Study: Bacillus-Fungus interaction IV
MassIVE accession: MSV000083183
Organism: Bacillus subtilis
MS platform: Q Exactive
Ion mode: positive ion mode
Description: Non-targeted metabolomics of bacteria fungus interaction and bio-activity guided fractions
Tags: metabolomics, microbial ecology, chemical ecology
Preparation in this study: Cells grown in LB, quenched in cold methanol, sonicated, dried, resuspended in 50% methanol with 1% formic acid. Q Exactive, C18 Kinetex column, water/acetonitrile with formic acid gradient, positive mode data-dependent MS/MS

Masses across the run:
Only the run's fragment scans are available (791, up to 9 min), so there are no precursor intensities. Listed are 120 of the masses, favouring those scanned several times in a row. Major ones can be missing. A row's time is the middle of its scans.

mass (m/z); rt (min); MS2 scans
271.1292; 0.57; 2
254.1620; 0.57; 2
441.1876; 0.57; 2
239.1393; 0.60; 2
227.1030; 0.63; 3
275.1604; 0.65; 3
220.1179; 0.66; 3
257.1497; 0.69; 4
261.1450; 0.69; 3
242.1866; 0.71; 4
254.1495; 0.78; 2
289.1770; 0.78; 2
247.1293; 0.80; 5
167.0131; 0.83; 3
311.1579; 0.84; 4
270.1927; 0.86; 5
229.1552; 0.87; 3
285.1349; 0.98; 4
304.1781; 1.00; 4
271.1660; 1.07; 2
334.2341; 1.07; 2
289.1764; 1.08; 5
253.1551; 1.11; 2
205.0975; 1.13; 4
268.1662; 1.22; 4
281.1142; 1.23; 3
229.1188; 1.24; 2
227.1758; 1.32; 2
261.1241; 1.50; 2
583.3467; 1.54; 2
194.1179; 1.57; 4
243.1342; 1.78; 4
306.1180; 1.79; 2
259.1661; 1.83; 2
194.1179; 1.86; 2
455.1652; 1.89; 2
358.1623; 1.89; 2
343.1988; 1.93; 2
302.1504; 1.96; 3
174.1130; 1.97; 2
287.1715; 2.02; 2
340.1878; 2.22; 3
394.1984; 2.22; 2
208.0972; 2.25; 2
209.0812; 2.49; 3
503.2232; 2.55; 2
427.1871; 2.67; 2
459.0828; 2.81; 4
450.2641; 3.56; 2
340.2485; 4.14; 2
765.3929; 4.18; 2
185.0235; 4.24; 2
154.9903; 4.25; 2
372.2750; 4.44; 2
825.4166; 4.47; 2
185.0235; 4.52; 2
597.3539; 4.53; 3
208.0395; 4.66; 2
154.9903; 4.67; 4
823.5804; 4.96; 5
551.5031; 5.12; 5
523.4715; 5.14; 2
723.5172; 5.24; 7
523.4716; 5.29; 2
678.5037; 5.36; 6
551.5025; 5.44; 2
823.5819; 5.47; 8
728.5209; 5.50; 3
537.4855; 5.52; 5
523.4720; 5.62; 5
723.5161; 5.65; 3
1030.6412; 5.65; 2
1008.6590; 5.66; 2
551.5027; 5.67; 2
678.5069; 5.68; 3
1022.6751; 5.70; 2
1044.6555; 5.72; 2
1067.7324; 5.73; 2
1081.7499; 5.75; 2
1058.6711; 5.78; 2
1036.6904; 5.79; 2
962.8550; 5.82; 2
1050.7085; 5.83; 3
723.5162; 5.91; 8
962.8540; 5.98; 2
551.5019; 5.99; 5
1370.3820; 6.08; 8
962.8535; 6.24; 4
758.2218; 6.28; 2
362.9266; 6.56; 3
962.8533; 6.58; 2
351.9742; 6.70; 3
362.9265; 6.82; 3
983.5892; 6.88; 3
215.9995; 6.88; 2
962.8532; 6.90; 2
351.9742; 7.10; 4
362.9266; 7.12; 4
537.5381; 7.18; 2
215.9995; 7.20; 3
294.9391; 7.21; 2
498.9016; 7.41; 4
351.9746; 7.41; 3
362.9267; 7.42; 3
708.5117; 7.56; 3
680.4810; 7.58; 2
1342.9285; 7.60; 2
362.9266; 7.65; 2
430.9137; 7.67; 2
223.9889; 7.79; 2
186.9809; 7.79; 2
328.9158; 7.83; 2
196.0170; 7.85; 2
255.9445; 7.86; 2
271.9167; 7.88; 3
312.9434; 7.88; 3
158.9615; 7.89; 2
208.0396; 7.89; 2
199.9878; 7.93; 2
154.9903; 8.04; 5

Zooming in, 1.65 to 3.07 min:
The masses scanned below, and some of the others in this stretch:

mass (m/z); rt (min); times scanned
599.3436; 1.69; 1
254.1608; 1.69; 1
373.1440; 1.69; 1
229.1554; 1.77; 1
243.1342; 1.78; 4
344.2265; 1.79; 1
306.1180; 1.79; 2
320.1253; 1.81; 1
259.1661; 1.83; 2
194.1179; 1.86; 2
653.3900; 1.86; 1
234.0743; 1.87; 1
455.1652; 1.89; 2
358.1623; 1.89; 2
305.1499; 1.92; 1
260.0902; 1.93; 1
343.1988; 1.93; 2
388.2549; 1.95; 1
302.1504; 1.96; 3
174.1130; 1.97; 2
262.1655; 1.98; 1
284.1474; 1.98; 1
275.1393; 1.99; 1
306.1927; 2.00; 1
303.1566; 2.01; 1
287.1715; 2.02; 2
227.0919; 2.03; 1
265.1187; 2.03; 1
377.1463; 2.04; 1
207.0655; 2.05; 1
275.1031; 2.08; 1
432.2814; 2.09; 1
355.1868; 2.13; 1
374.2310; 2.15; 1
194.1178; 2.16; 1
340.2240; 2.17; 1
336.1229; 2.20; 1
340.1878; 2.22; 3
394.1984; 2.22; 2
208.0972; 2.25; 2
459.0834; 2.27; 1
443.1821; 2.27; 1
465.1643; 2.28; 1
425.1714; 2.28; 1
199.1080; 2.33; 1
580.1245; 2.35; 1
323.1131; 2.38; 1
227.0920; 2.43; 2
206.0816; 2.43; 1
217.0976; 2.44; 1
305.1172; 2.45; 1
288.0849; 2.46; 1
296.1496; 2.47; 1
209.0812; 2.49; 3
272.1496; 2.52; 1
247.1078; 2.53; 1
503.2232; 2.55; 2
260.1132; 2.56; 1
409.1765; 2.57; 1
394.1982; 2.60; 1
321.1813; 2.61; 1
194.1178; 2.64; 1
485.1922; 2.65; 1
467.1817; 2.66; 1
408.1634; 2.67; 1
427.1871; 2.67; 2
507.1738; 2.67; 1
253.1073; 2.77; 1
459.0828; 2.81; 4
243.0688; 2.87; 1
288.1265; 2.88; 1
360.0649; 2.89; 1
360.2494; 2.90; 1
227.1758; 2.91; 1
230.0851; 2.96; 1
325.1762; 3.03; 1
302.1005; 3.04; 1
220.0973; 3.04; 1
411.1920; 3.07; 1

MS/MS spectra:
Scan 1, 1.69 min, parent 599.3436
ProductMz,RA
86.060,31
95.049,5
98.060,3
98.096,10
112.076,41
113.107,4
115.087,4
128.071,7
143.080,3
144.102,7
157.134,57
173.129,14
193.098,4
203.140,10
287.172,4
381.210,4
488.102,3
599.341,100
By mass alone: 157.134 C8H17N2O+, 144.102 C7H14NO2+, 128.071 C6H10NO2+, 115.087 C5H11N2O+, 113.107 C6H13N2+, 112.076 C6H10NO+, 98.096 C6H12N+, 86.060 C4H8NO+.

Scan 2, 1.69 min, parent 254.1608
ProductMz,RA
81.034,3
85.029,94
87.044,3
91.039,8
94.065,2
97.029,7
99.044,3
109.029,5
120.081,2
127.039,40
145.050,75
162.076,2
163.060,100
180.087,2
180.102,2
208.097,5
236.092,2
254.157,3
Likely formula C10H20O6 ([M+NH4]+, ion C10H24NO6+). Much of the strong signal is not assigned to this ion.

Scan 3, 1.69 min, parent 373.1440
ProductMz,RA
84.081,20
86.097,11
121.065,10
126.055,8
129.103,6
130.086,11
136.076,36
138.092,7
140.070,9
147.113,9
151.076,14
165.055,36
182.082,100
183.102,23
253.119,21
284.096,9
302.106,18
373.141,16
By mass alone: 147.113 C6H15N2O2+, 138.092 C8H12NO+, 129.103 C6H13N2O+, 126.055 C6H8NO2+, 86.097 C5H12N+, 84.081 C5H10N+. Possible markers: 84.081 (lysine or pipecolate immonium). Candidate ion formulas, none certain: C16H25N2O6S+ 0.29.

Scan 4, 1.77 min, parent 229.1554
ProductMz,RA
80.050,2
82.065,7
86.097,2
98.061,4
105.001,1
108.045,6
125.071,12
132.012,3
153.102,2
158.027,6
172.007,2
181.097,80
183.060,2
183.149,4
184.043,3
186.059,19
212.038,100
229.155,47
Likely formula C11H20N2O3 ([M+H]+, ion C11H21N2O3+).

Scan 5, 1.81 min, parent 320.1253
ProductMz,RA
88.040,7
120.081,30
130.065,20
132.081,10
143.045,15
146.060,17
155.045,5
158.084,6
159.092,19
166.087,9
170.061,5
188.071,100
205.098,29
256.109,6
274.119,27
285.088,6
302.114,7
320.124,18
Tentatively aspartyltryptophan, NC(CC(=O)O)C(=O)NC(Cc1c[nH]c2ccccc12)C(=O)O or a related isomer (C15H17N3O5, [M+H]+). Class: Carboxylic acids and derivatives.
Peak formulas, by exact mass:
- 320.124 = C15H18N3O5+ (precursor)
- 302.114 = C15H16N3O4+ loss of H2O
- 285.088 = C15H13N2O4+ loss of H2O + NH3
- 274.119 = C14H16N3O3+ loss of CH2O2
- 256.109 = C14H14N3O2+ loss of CH2O2 + H2O
- 205.098 = C11H13N2O2+
- 188.071 = C11H10NO2+
- 170.061 = C11H8NO+
- 166.087 = C9H12NO2+
- 159.092 = C10H11N2+
- 155.045 = C6H7N2O3+
- 146.060 = C9H8NO+
- 143.045 = C5H7N2O3+
- 132.081 = C9H10N+
- 130.065 = C9H8N+
- 120.081 = C8H10N+
- 88.040 = C3H6NO2+

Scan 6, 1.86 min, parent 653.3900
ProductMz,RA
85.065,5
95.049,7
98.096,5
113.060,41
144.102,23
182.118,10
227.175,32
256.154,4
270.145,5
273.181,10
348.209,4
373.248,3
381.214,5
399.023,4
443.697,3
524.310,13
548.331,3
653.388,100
By mass alone: 144.102 C7H14NO2+, 113.060 C6H9O2+, 98.096 C6H12N+, 85.065 C5H9O+.

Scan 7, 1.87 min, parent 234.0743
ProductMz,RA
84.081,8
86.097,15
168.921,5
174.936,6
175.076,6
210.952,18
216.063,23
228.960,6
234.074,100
Precursor loses H2O to 216.063. By mass alone: 84.081 C5H10N+. Possible markers: 84.081 (lysine or pipecolate immonium).

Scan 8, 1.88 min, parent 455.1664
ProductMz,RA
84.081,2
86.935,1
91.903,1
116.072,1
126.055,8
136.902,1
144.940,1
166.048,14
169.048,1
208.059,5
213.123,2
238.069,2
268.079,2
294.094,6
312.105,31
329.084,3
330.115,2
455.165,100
Best ion formula, uncertain: C18H28N2NaO10+.
Ranked candidates for C18H28N2O10 [M+Na]+:
- O=C(CN1CCCC1=O)OCC(O)C(O)C(O)C(O)COC(=O)CN1CCCC1=O (in silico) 0.13
- not listed 0.87
Peak formulas, by exact mass:
- 455.165 = C18H28N2NaO10+ (precursor)
- 330.115 = C12H21NNaO8+
- 329.084 = C12H18NaO9+
- 312.105 = C12H19NNaO7+
- 294.094 = C12H17NNaO6+
- 268.079 = C10H15NNaO6+
- 238.069 = C9H13NNaO5+
- 213.123 = C10H17N2O3+
- 208.059 = C8H11NNaO4+
- 169.048 = C6H10NaO4+
- 166.048 = C6H9NNaO3+
- 126.055 = C6H8NO2+
- 116.072 = C5H10NO2+
- 84.081 = C5H10N+

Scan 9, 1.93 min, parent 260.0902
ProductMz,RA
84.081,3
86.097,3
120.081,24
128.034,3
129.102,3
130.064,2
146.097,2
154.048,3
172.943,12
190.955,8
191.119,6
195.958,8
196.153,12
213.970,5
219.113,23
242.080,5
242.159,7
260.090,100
Best ion formula, uncertain: C12H15NNaO4+. This ion alone may not settle the call.

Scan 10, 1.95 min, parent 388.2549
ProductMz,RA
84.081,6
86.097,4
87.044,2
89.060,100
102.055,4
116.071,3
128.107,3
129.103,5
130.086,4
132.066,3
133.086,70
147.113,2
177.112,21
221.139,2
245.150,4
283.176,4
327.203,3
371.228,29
Likely Octaethylene glycol, OCCOCCOCCOCCOCCOCCOCCOCCO (C16H34O9, [M+NH4]+). Class: Organooxygen compounds.
Ranked candidates for C16H34O9 [M+NH4]+:
- Octaethylene glycol, OCCOCCOCCOCCOCCOCCOCCOCCO 0.89
- not listed 0.11
Peak formulas, by exact mass:
- 371.228 = C16H35O9+ loss of NH3
- 283.176 = C12H27O7+ (*OCCOCCOCCOCCOCCOCCO)
- 177.112 = C8H17O4+ (*CCOCCOCCOCCO)
- 133.086 = C6H13O3+ (*CCOCCOCCO)
- 89.060 = C4H9O2+ (*CCOCCO)

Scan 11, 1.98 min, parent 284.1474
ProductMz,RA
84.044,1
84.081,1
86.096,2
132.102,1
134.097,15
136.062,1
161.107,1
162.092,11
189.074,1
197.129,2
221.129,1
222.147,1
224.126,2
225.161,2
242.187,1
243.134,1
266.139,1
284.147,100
Likely formula C12H23NO5 ([M+Na]+, ion C12H23NNaO5+). This ion alone may not settle the call.
Peak formulas, by exact mass:
- 284.147 = C12H23NNaO5+ (precursor)
- 224.126 = C10H19NNaO3+ loss of C2H4O2
- 222.147 = C11H21NNaO2+ loss of CH2O3
- 189.074 = C6H14NaO5+ loss of C6H9N
- 162.092 = C10H12NO+
- 134.097 = C9H12N+
- 132.102 = C6H14NO2+
- 86.096 = C5H12N+
- 84.081 = C5H10N+
- 84.044 = C4H6NO+

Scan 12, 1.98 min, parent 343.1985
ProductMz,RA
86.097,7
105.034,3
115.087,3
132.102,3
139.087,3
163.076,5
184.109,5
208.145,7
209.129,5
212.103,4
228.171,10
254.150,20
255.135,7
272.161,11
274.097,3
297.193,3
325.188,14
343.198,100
Precursor loses H2O to 325.188, CH2O2 to 297.193. Candidate ion formulas, none certain: C15H27N4O5+ 0.76. Top candidate: [M+H]+ of C15H26N4O5. If C15H27N4O5+: assigned ions: 325.188 C15H25N4O4+, 297.193 C14H25N4O3+, 272.161 C12H22N3O4+, 255.135 C12H19N2O4+, 254.150 C12H20N3O3+, 228.171 C11H22N3O2+, 212.103 C9H14N3O3+, 209.129 C11H17N2O2+, 208.145 C11H18N3O+, 184.109 C8H14N3O2+, 163.076 C10H11O2+, 139.087 C7H11N2O+, 132.102 C6H14NO2+, 115.087 C5H11N2O+, 105.034 C7H5O+, 86.097 C5H12N+.

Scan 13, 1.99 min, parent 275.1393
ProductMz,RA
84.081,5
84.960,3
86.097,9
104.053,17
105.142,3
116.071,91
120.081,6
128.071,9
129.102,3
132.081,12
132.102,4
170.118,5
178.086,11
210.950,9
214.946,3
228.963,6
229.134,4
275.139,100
[M+H]+ of C15H18N2O3; best candidate, uncertain: O=C(O)C1CCCN1C(=O)C1CNc2ccccc2C1. Class: Carboxylic acids and derivatives.
Ranked candidates for C15H18N2O3 [M+H]+:
- O=C(O)C1CCCN1C(=O)C1CNc2ccccc2C1 0.66
- O=C(O)C1CCCN1C(=O)C1Cc2ccccc2CN1 0.06
- not listed 0.28
Peak formulas, by exact mass:
- 275.139 = C15H19N2O3+ (precursor)
- 229.134 = C14H17N2O+ loss of CH2O2
- 178.086 = C10H12NO2+ loss of C5H7NO
- 170.118 = C9H16NO2+
- 132.102 = C6H14NO2+
- 132.081 = C9H10N+
- 128.071 = C6H10NO2+
- 120.081 = C8H10N+
- 116.071 = C5H10NO2+
- 86.097 = C5H12N+
- 84.081 = C5H10N+

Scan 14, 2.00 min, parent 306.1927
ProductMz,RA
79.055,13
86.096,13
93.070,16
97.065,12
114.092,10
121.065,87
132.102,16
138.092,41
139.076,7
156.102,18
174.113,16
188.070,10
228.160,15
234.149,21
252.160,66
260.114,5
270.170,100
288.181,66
Likely formula C14H27NO6 ([M+H]+, ion C14H28NO6+).
Peak formulas, by exact mass:
- 288.181 = C14H26NO5+ loss of H2O
- 270.170 = C14H24NO4+ loss of 2 H2O
- 252.160 = C14H22NO3+ loss of 3 H2O
- 234.149 = C14H20NO2+
- 228.160 = C12H22NO3+ loss of C2H6O3
- 174.113 = C8H16NO3+
- 156.102 = C8H14NO2+
- 139.076 = C8H11O2+
- 138.092 = C8H12NO+
- 132.102 = C6H14NO2+
- 121.065 = C8H9O+
- 114.092 = C6H12NO+
- 97.065 = C6H9O+
- 93.070 = C7H9+
- 86.096 = C5H12N+
- 79.055 = C6H7+

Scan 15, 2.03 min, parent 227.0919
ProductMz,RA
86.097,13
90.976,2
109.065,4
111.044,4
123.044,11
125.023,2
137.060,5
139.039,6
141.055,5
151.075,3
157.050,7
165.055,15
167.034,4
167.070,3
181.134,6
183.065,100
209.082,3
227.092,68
By mass alone: 123.044 C7H7O2+.

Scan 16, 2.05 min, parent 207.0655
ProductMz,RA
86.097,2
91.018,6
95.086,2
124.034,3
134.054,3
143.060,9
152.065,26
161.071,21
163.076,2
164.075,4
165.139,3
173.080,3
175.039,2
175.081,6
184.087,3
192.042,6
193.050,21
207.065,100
Best ion formula, uncertain: C11H11O4+.

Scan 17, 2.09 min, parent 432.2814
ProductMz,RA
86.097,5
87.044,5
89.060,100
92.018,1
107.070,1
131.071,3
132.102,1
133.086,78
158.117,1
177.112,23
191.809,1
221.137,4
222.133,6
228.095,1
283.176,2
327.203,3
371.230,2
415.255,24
Likely Nonaethylene glycol, OCCOCCOCCOCCOCCOCCOCCOCCOCCO (C18H38O10, [M+NH4]+). Class: Organooxygen compounds.
Ranked candidates for C18H38O10 [M+NH4]+:
- Nonaethylene glycol, OCCOCCOCCOCCOCCOCCOCCOCCOCCO 0.88
- not listed 0.12
Peak formulas, by exact mass:
- 415.255 = C18H39O10+ loss of NH3
- 222.133 = C9H20NO5+
- 177.112 = C8H17O4+ (*CCOCCOCCOCCO)
- 133.086 = C6H13O3+ (*CCOCCOCCO)
- 89.060 = C4H9O2+ (*CCOCCO)
- 87.044 = C4H7O2+

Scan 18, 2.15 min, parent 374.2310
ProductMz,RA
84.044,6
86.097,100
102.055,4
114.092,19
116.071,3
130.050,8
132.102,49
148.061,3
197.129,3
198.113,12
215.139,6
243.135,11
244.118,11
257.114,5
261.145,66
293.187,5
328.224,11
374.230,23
Likely formula C17H31N3O6 ([M+H]+, ion C17H32N3O6+). Class: Carboxylic acids and derivatives.
Ranked candidates for C17H31N3O6 [M+H]+:
- CC(C)CC(N)C(=O)NC(CCC(=O)NC(CC(C)C)C(=O)O)C(=O)O (in silico) 0.09
- CCC(C)C(N)C(=O)NC(CCC(=O)NC(CC(C)C)C(=O)O)C(=O)O (in silico) 0.03
- not listed 0.88
Peak formulas, by exact mass:
- 374.230 = C17H32N3O6+ (precursor)
- 328.224 = C16H30N3O4+ loss of CH2O2
- 293.187 = C16H25N2O3+
- 261.145 = C11H21N2O5+
- 257.114 = C11H17N2O5+
- 244.118 = C11H18NO5+
- 243.135 = C11H19N2O4+
- 215.139 = C10H19N2O3+
- 198.113 = C10H16NO3+
- 132.102 = C6H14NO2+
- 130.050 = C5H8NO3+
- 114.092 = C6H12NO+
- 86.097 = C5H12N+
- 84.044 = C4H6NO+

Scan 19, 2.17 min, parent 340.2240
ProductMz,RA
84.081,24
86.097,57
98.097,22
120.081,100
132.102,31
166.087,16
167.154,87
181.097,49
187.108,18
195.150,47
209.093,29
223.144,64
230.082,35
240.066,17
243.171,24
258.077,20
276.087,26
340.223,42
Likely formula C17H29N3O4 ([M+H]+, ion C17H30N3O4+).
Peak formulas, by exact mass:
- 340.223 = C17H30N3O4+ (precursor)
- 243.171 = C12H23N2O3+ loss of C5H7NO
- 223.144 = C12H19N2O2+
- 209.093 = C10H13N2O3+
- 195.150 = C11H19N2O+
- 187.108 = C8H15N2O3+
- 181.097 = C9H13N2O2+
- 167.154 = C10H19N2+
- 166.087 = C9H12NO2+
- 132.102 = C6H14NO2+
- 120.081 = C8H10N+
- 98.097 = C6H12N+
- 86.097 = C5H12N+
- 84.081 = C5H10N+

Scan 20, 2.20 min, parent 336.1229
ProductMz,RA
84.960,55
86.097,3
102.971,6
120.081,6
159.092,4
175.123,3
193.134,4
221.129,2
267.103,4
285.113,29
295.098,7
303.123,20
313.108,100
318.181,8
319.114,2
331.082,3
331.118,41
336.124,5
Probably not a sample metabolite as such: calcium adduct ion, CaC14H22N3O4+.

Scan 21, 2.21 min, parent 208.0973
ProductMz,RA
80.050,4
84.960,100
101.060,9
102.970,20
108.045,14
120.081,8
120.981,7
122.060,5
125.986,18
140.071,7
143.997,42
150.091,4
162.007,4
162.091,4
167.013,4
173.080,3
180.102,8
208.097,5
Probably not a sample metabolite as such: calcium adduct ion, CaC5H18N3O3+.

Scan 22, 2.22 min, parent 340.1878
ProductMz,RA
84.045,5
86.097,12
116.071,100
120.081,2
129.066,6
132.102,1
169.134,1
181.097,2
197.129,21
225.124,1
Tentatively CCC(C)C(NC(=O)C1CCC(=O)N1)C(=O)N1CCCC1C(=O)O or a related isomer (C16H25N3O5, [M+H]+).
Peak formulas, by exact mass:
- 197.129 = C10H17N2O2+
- 129.066 = C5H9N2O2+
- 116.071 = C5H10NO2+
- 86.097 = C5H12N+
- 84.045 = C4H6NO+

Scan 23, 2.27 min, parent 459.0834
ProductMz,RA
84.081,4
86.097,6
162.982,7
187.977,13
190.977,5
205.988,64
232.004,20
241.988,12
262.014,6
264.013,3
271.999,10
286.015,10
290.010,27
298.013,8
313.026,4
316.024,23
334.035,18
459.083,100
By mass alone: 86.097 C5H12N+, 84.081 C5H10N+. Candidate ion formulas, none certain: C19H20N2NaO8S+ 0.29.

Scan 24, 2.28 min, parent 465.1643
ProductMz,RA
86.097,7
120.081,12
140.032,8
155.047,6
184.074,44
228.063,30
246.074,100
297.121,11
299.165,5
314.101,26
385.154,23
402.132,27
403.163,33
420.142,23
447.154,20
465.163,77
Precursor loses H2O to 447.154, CH3NO to 420.142. Candidate ion formulas, none certain: C23H26N2NaO7+ 0.52. Top candidate: [M+Na]+ of C23H26N2O7. If C23H26N2NaO7+: assigned product ions: 447.154 C23H24N2NaO6+, 420.142 C22H23NNaO6+, 403.163 C22H24N2NaO4+, 402.132 C22H21NNaO5+, 385.154 C22H22N2NaO3+, 314.101 C15H17NNaO5+, 299.165 C19H23O3+, 297.121 C15H18N2NaO3+, 246.074 C11H13NNaO4+, 228.063 C11H11NNaO3+, 155.047 C9H8NaO+, 140.032 C4H7NNaO3+, 120.081 C8H10N+, 86.097 C5H12N+.

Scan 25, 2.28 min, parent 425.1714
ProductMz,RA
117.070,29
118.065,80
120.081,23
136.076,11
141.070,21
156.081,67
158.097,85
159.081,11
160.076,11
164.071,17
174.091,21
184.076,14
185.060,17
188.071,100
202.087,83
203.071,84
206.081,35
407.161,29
Likely formula C23H24N2O6 ([M+H]+, ion C23H25N2O6+). Class: Carboxylic acids and derivatives.
Peak formulas, by exact mass:
- 407.161 = C23H23N2O5+ loss of H2O
- 206.081 = C11H12NO3+
- 203.071 = C12H11O3+
- 202.087 = C12H12NO2+
- 188.071 = C11H10NO2+
- 185.060 = C12H9O2+
- 184.076 = C12H10NO+
- 174.091 = C11H12NO+
- 164.071 = C9H10NO2+
- 160.076 = C10H10NO+
- 159.081 = C11H11O+
- 158.097 = C11H12N+
- 156.081 = C11H10N+
- 141.070 = C11H9+
- 136.076 = C8H10NO+
- 120.081 = C8H10N+
- 118.065 = C8H8N+
- 117.070 = C9H9+

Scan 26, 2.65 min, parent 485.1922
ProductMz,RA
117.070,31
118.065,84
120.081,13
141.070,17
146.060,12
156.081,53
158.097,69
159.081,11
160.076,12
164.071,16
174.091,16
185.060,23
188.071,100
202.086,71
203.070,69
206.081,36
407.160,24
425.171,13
Tentatively CC(=O)OC(c1ccccc1)C(NC(=O)C1(N)CCC(O)(c2ccccc2)C1OC(C)=O)C(=O)O or a related isomer (C25H28N2O8, [M+H]+).
Ranked candidates for C25H28N2O8 [M+H]+:
- CC(=O)OC(c1ccccc1)C(NC(=O)C1(N)CCC(O)(c2ccccc2)C1OC(C)=O)C(=O)O 0.38
- not listed 0.62
Peak formulas, by exact mass:
- 425.171 = C23H25N2O6+ loss of C2H4O2
- 407.160 = C23H23N2O5+ loss of C2H6O3
- 206.081 = C11H12NO3+
- 203.070 = C12H11O3+
- 202.086 = C12H12NO2+
- 188.071 = C11H10NO2+
- 185.060 = C12H9O2+
- 174.091 = C11H12NO+
- 164.071 = C9H10NO2+
- 160.076 = C10H10NO+
- 159.081 = C11H11O+
- 158.097 = C11H12N+
- 156.081 = C11H10N+
- 146.060 = C9H8NO+
- 141.070 = C11H9+
- 120.081 = C8H10N+
- 118.065 = C8H8N+
- 117.070 = C9H9+

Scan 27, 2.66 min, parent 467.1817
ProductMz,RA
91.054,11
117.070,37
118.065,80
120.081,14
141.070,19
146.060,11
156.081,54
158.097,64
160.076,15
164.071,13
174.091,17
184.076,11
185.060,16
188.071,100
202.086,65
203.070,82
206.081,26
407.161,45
Appears at about the same time as scan 26, and together they fit one molecule, C25H28N2O8, as [M+H]+ there and [M+H-H2O]+ here. That would make the ion C25H27N2O7+.
Peak formulas, by exact mass:
- 407.161 = C23H23N2O5+ loss of C2H4O2
- 206.081 = C11H12NO3+
- 203.070 = C12H11O3+
- 202.086 = C12H12NO2+
- 188.071 = C11H10NO2+
- 185.060 = C12H9O2+
- 184.076 = C12H10NO+
- 174.091 = C11H12NO+
- 164.071 = C9H10NO2+
- 160.076 = C10H10NO+
- 158.097 = C11H12N+
- 156.081 = C11H10N+
- 146.060 = C9H8NO+
- 141.070 = C11H9+
- 120.081 = C8H10N+
- 118.065 = C8H8N+
- 117.070 = C9H9+
- 91.054 = C7H7+

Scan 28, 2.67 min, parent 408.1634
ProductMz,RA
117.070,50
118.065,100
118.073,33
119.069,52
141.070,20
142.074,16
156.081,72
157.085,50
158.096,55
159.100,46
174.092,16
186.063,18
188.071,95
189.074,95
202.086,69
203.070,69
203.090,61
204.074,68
By mass alone: 158.096 C11H12N+, 156.081 C11H10N+, 141.070 C11H9+, 118.065 C8H8N+, 117.070 C9H9+.

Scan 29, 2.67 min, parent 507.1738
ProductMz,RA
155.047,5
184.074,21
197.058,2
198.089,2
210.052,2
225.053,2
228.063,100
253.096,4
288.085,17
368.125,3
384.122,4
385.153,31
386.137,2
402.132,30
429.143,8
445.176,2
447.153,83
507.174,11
Appears at about the same time as scan 26, and the two masses fit one molecule, C25H28N2O8, as [M+H]+ there and [M+Na]+ here. The ion is then C25H28N2NaO8+.
Peak formulas, by exact mass:
- 507.174 = C25H28N2NaO8+ (precursor)
- 447.153 = C23H24N2NaO6+ loss of C2H4O2
- 402.132 = C22H21NNaO5+
- 385.153 = C22H22N2NaO3+
- 288.085 = C13H15NNaO5+
- 253.096 = C13H14N2NaO2+
- 228.063 = C11H11NNaO3+
- 155.047 = C9H8NaO+

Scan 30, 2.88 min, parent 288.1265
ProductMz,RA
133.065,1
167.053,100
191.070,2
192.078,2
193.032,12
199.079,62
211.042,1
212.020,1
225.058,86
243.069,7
Likely formula C13H18O4S ([M+NH4]+, ion C13H22NO4S+). Class: Thiophenes.
Peak formulas, by exact mass:
- 243.069 = C11H15O4S+ loss of C2H7N
- 225.058 = C11H13O3S+
- 199.079 = C10H15O2S+ loss of C3H7NO2
- 193.032 = C10H9O2S+
- 167.053 = C9H11OS+

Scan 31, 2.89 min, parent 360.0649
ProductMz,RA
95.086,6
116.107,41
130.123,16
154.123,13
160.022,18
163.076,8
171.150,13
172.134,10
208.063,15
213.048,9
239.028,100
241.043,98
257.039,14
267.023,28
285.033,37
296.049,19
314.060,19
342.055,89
[M+H]+ of C16H13N3O5S; best candidate, uncertain: Indolokine A8, O=C(O)CNC(=O)C1=NC(C(=O)O)=C(c2c[nH]c3ccccc23)SC1. Class: Carboxylic acids and derivatives.
Ranked candidates for C16H13N3O5S [M+H]+:
- Indolokine A8, O=C(O)CNC(=O)C1=NC(C(=O)O)=C(c2c[nH]c3ccccc23)SC1 0.52
- not listed 0.48
Peak formulas, by exact mass:
- 342.055 = C16H12N3O4S+ loss of H2O
- 314.060 = C15H12N3O3S+ loss of CH2O2
- 296.049 = C15H10N3O2S+ loss of CH2O2 + H2O
- 285.033 = C14H9N2O3S+ loss of C2H5NO2
- 257.039 = C13H9N2O2S+
- 241.043 = C13H9N2OS+
- 239.028 = C13H7N2OS+
- 213.048 = C12H9N2S+
- 208.063 = C13H8N2O+•
- 163.076 = C10H11O2+
- 160.022 = C9H6NS+

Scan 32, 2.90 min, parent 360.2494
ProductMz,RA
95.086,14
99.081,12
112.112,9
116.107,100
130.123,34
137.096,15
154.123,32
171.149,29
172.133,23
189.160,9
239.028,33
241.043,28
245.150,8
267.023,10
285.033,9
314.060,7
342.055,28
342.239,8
Likely formula C17H33N3O5 ([M+H]+, ion C17H34N3O5+). Class: Carboxylic acids and derivatives.
Peak formulas, by exact mass:
- 342.239 = C17H32N3O4+ loss of H2O
- 245.150 = C11H21N2O4+
- 189.160 = C9H21N2O2+
- 172.133 = C9H18NO2+
- 171.149 = C9H19N2O+
- 154.123 = C9H16NO+
- 137.096 = C9H13O+
- 130.123 = C7H16NO+
- 116.107 = C6H14NO+
- 112.112 = C7H14N+
- 99.081 = C6H11O+
- 95.086 = C7H11+

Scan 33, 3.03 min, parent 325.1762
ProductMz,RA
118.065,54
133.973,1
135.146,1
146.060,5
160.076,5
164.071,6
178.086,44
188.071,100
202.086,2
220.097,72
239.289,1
Best ion formula, uncertain: C16H25N2O5+.
Ranked candidates for C16H21NO5 [M+NH4]+:
- CCCC(=O)OC(c1ccccc1)C(NC(C)=O)C(=O)OC (in silico) 0.10
- not listed 0.90
Peak formulas, by exact mass:
- 220.097 = C12H14NO3+
- 178.086 = C10H12NO2+
- 164.071 = C9H10NO2+
- 160.076 = C10H10NO+
- 146.060 = C9H8NO+
- 118.065 = C8H8N+

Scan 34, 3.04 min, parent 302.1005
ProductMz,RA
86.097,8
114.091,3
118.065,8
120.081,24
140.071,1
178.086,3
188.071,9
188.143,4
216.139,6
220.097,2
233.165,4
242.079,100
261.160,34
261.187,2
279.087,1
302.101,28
Likely formula C14H17NO5 ([M+Na]+, ion C14H17NNaO5+).
Ranked candidates for C14H17NO5 [M+Na]+:
- methyl (2R,3S)-2-acetamido-3-acetyloxy-3-phenylpropanoate, COC(=O)C(NC(C)=O)C(OC(C)=O)c1ccccc1 0.41
- methyl (2R,3S)-3-acetamido-2-acetyloxy-3-phenylpropanoate, COC(=O)C(OC(C)=O)C(NC(C)=O)c1ccccc1 0.06
- dimethyl (2R,3S)-2-acetamido-3-phenylbutanedioate, COC(=O)C(NC(C)=O)C(C(=O)OC)c1ccccc1 0.03
- methyl 3-(2-acetamidophenyl)-3-acetyloxypropanoate, COC(=O)CC(OC(C)=O)c1ccccc1NC(C)=O 0.03
- not listed 0.47
Peak formulas, by exact mass:
- 302.101 = C14H17NNaO5+ (precursor)
- 242.079 = C12H13NNaO3+ loss of C2H4O2
- 188.071 = C11H10NO2+
- 120.081 = C8H10N+
- 118.065 = C8H8N+
- 86.097 = C5H12N+

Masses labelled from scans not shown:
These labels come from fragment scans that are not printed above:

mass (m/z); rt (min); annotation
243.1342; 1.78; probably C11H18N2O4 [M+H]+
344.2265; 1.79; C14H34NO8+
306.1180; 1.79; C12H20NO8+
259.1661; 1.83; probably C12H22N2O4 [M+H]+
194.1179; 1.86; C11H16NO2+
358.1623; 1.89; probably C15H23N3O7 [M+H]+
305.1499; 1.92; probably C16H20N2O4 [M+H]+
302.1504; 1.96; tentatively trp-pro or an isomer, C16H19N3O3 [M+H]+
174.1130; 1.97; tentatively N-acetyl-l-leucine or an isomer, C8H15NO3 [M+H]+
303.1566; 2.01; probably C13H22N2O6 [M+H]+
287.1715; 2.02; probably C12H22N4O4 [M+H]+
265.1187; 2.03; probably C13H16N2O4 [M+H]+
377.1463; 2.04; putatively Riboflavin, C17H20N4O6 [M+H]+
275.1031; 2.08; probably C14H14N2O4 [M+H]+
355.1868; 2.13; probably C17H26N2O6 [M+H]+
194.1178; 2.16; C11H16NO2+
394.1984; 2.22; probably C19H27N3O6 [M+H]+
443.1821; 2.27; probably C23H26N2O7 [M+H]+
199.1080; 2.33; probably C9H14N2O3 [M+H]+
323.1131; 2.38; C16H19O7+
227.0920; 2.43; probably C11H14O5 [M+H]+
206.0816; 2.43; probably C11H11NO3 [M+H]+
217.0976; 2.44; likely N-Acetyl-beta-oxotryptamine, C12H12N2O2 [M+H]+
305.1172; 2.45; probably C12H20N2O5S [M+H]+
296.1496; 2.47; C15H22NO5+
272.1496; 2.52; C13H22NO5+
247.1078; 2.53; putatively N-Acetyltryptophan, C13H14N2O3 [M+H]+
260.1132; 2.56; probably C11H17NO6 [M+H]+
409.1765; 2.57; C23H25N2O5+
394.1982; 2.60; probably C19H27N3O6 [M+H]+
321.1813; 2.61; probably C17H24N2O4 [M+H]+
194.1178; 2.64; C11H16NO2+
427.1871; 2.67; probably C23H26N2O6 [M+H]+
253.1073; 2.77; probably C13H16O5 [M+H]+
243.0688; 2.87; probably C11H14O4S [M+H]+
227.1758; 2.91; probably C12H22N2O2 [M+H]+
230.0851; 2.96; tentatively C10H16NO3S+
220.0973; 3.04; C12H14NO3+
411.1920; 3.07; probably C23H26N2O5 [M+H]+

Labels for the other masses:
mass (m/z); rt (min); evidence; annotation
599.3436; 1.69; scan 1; unlabelled
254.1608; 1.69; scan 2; probably C10H20O6 [M+NH4]+ (the spectrum may be mixed)
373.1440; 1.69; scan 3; unlabelled
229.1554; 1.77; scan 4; probably C11H20N2O3 [M+H]+
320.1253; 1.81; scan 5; tentatively aspartyltryptophan or an isomer, C15H17N3O5 [M+H]+
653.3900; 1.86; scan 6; unlabelled
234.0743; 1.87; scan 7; unlabelled
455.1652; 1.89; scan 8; tentatively C18H28N2NaO10+
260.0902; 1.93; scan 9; tentatively C12H15NNaO4+
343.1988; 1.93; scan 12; unlabelled
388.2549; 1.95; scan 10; likely Octaethylene glycol, C16H34O9 [M+NH4]+, usually a lab contaminant
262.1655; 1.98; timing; probably [M+H]+ of the molecule that gives 284.1474 (C12H23NO5)
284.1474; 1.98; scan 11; probably C12H23NO5 [M+Na]+
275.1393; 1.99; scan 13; tentatively O=C(O)C1CCCN1C(=O)C1CNc2ccccc2C1, C15H18N2O3 [M+H]+
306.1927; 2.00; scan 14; probably C14H27NO6 [M+H]+
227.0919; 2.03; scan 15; unlabelled
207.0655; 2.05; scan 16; tentatively C11H11O4+
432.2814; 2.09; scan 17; likely Nonaethylene glycol, C18H38O10 [M+NH4]+, usually a lab contaminant
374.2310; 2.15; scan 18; probably C17H31N3O6 [M+H]+
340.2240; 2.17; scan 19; probably C17H29N3O4 [M+H]+
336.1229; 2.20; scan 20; probably a calcium adduct ion
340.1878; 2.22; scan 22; tentatively CCC(C)C(NC(=O)C1CCC(=O)N1)C(=O)N1CCCC1C(=O)O or an isomer, C16H25N3O5 [M+H]+
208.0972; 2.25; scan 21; probably a calcium adduct ion
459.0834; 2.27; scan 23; unlabelled
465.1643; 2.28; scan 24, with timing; probably [M+Na]+ of the molecule that gives 443.1821 (C23H26N2O7)
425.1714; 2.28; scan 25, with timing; probably [M+H-H2O]+ of the molecule that gives 443.1821 (C23H26N2O7)
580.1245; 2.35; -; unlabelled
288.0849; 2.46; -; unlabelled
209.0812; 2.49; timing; probably [M+H-H2O]+ of the molecule that gives 227.0920 (C11H14O5)
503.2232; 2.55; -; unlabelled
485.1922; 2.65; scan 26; tentatively CC(=O)OC(c1ccccc1)C(NC(=O)C1(N)CCC(O)(c2ccccc2)C1OC(C)=O)C(=O)O or an isomer, C25H28N2O8 [M+H]+
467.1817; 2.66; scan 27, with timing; probably [M+H-H2O]+ of the molecule that gives 485.1922 (C25H28N2O8)
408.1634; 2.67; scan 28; unlabelled
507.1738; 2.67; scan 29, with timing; probably [M+Na]+ of the molecule that gives 485.1922 (C25H28N2O8)
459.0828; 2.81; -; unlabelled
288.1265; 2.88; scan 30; probably C13H18O4S [M+NH4]+
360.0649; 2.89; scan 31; tentatively Indolokine A8, C16H13N3O5S [M+H]+
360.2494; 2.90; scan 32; probably C17H33N3O5 [M+H]+
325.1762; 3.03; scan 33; tentatively C16H25N2O5+
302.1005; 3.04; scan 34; probably C14H17NO5 [M+Na]+

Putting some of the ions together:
- At 1.98 min, 2 masses probably come from one molecule, C12H23NO5: 284.1474 [M+Na]+ and 262.1655 [M+H]+.
- At 2.27 min, 3 masses probably come from one molecule, C23H26N2O7: 443.1821 [M+H]+, 465.1643 [M+Na]+ and 425.1714 [M+H-H2O]+.
- At 2.43 min, 2 masses probably come from one molecule, C11H14O5: 227.0920 [M+H]+ and 209.0812 [M+H-H2O]+.
- At 2.65 min, 3 masses probably come from one molecule, tentatively CC(=O)OC(c1ccccc1)C(NC(=O)C1(N)CCC(O)(c2ccccc2)C1OC(C)=O)C(=O)O or an isomer (C25H28N2O8): 485.1922 [M+H]+, 507.1738 [M+Na]+ and 467.1817 [M+H-H2O]+.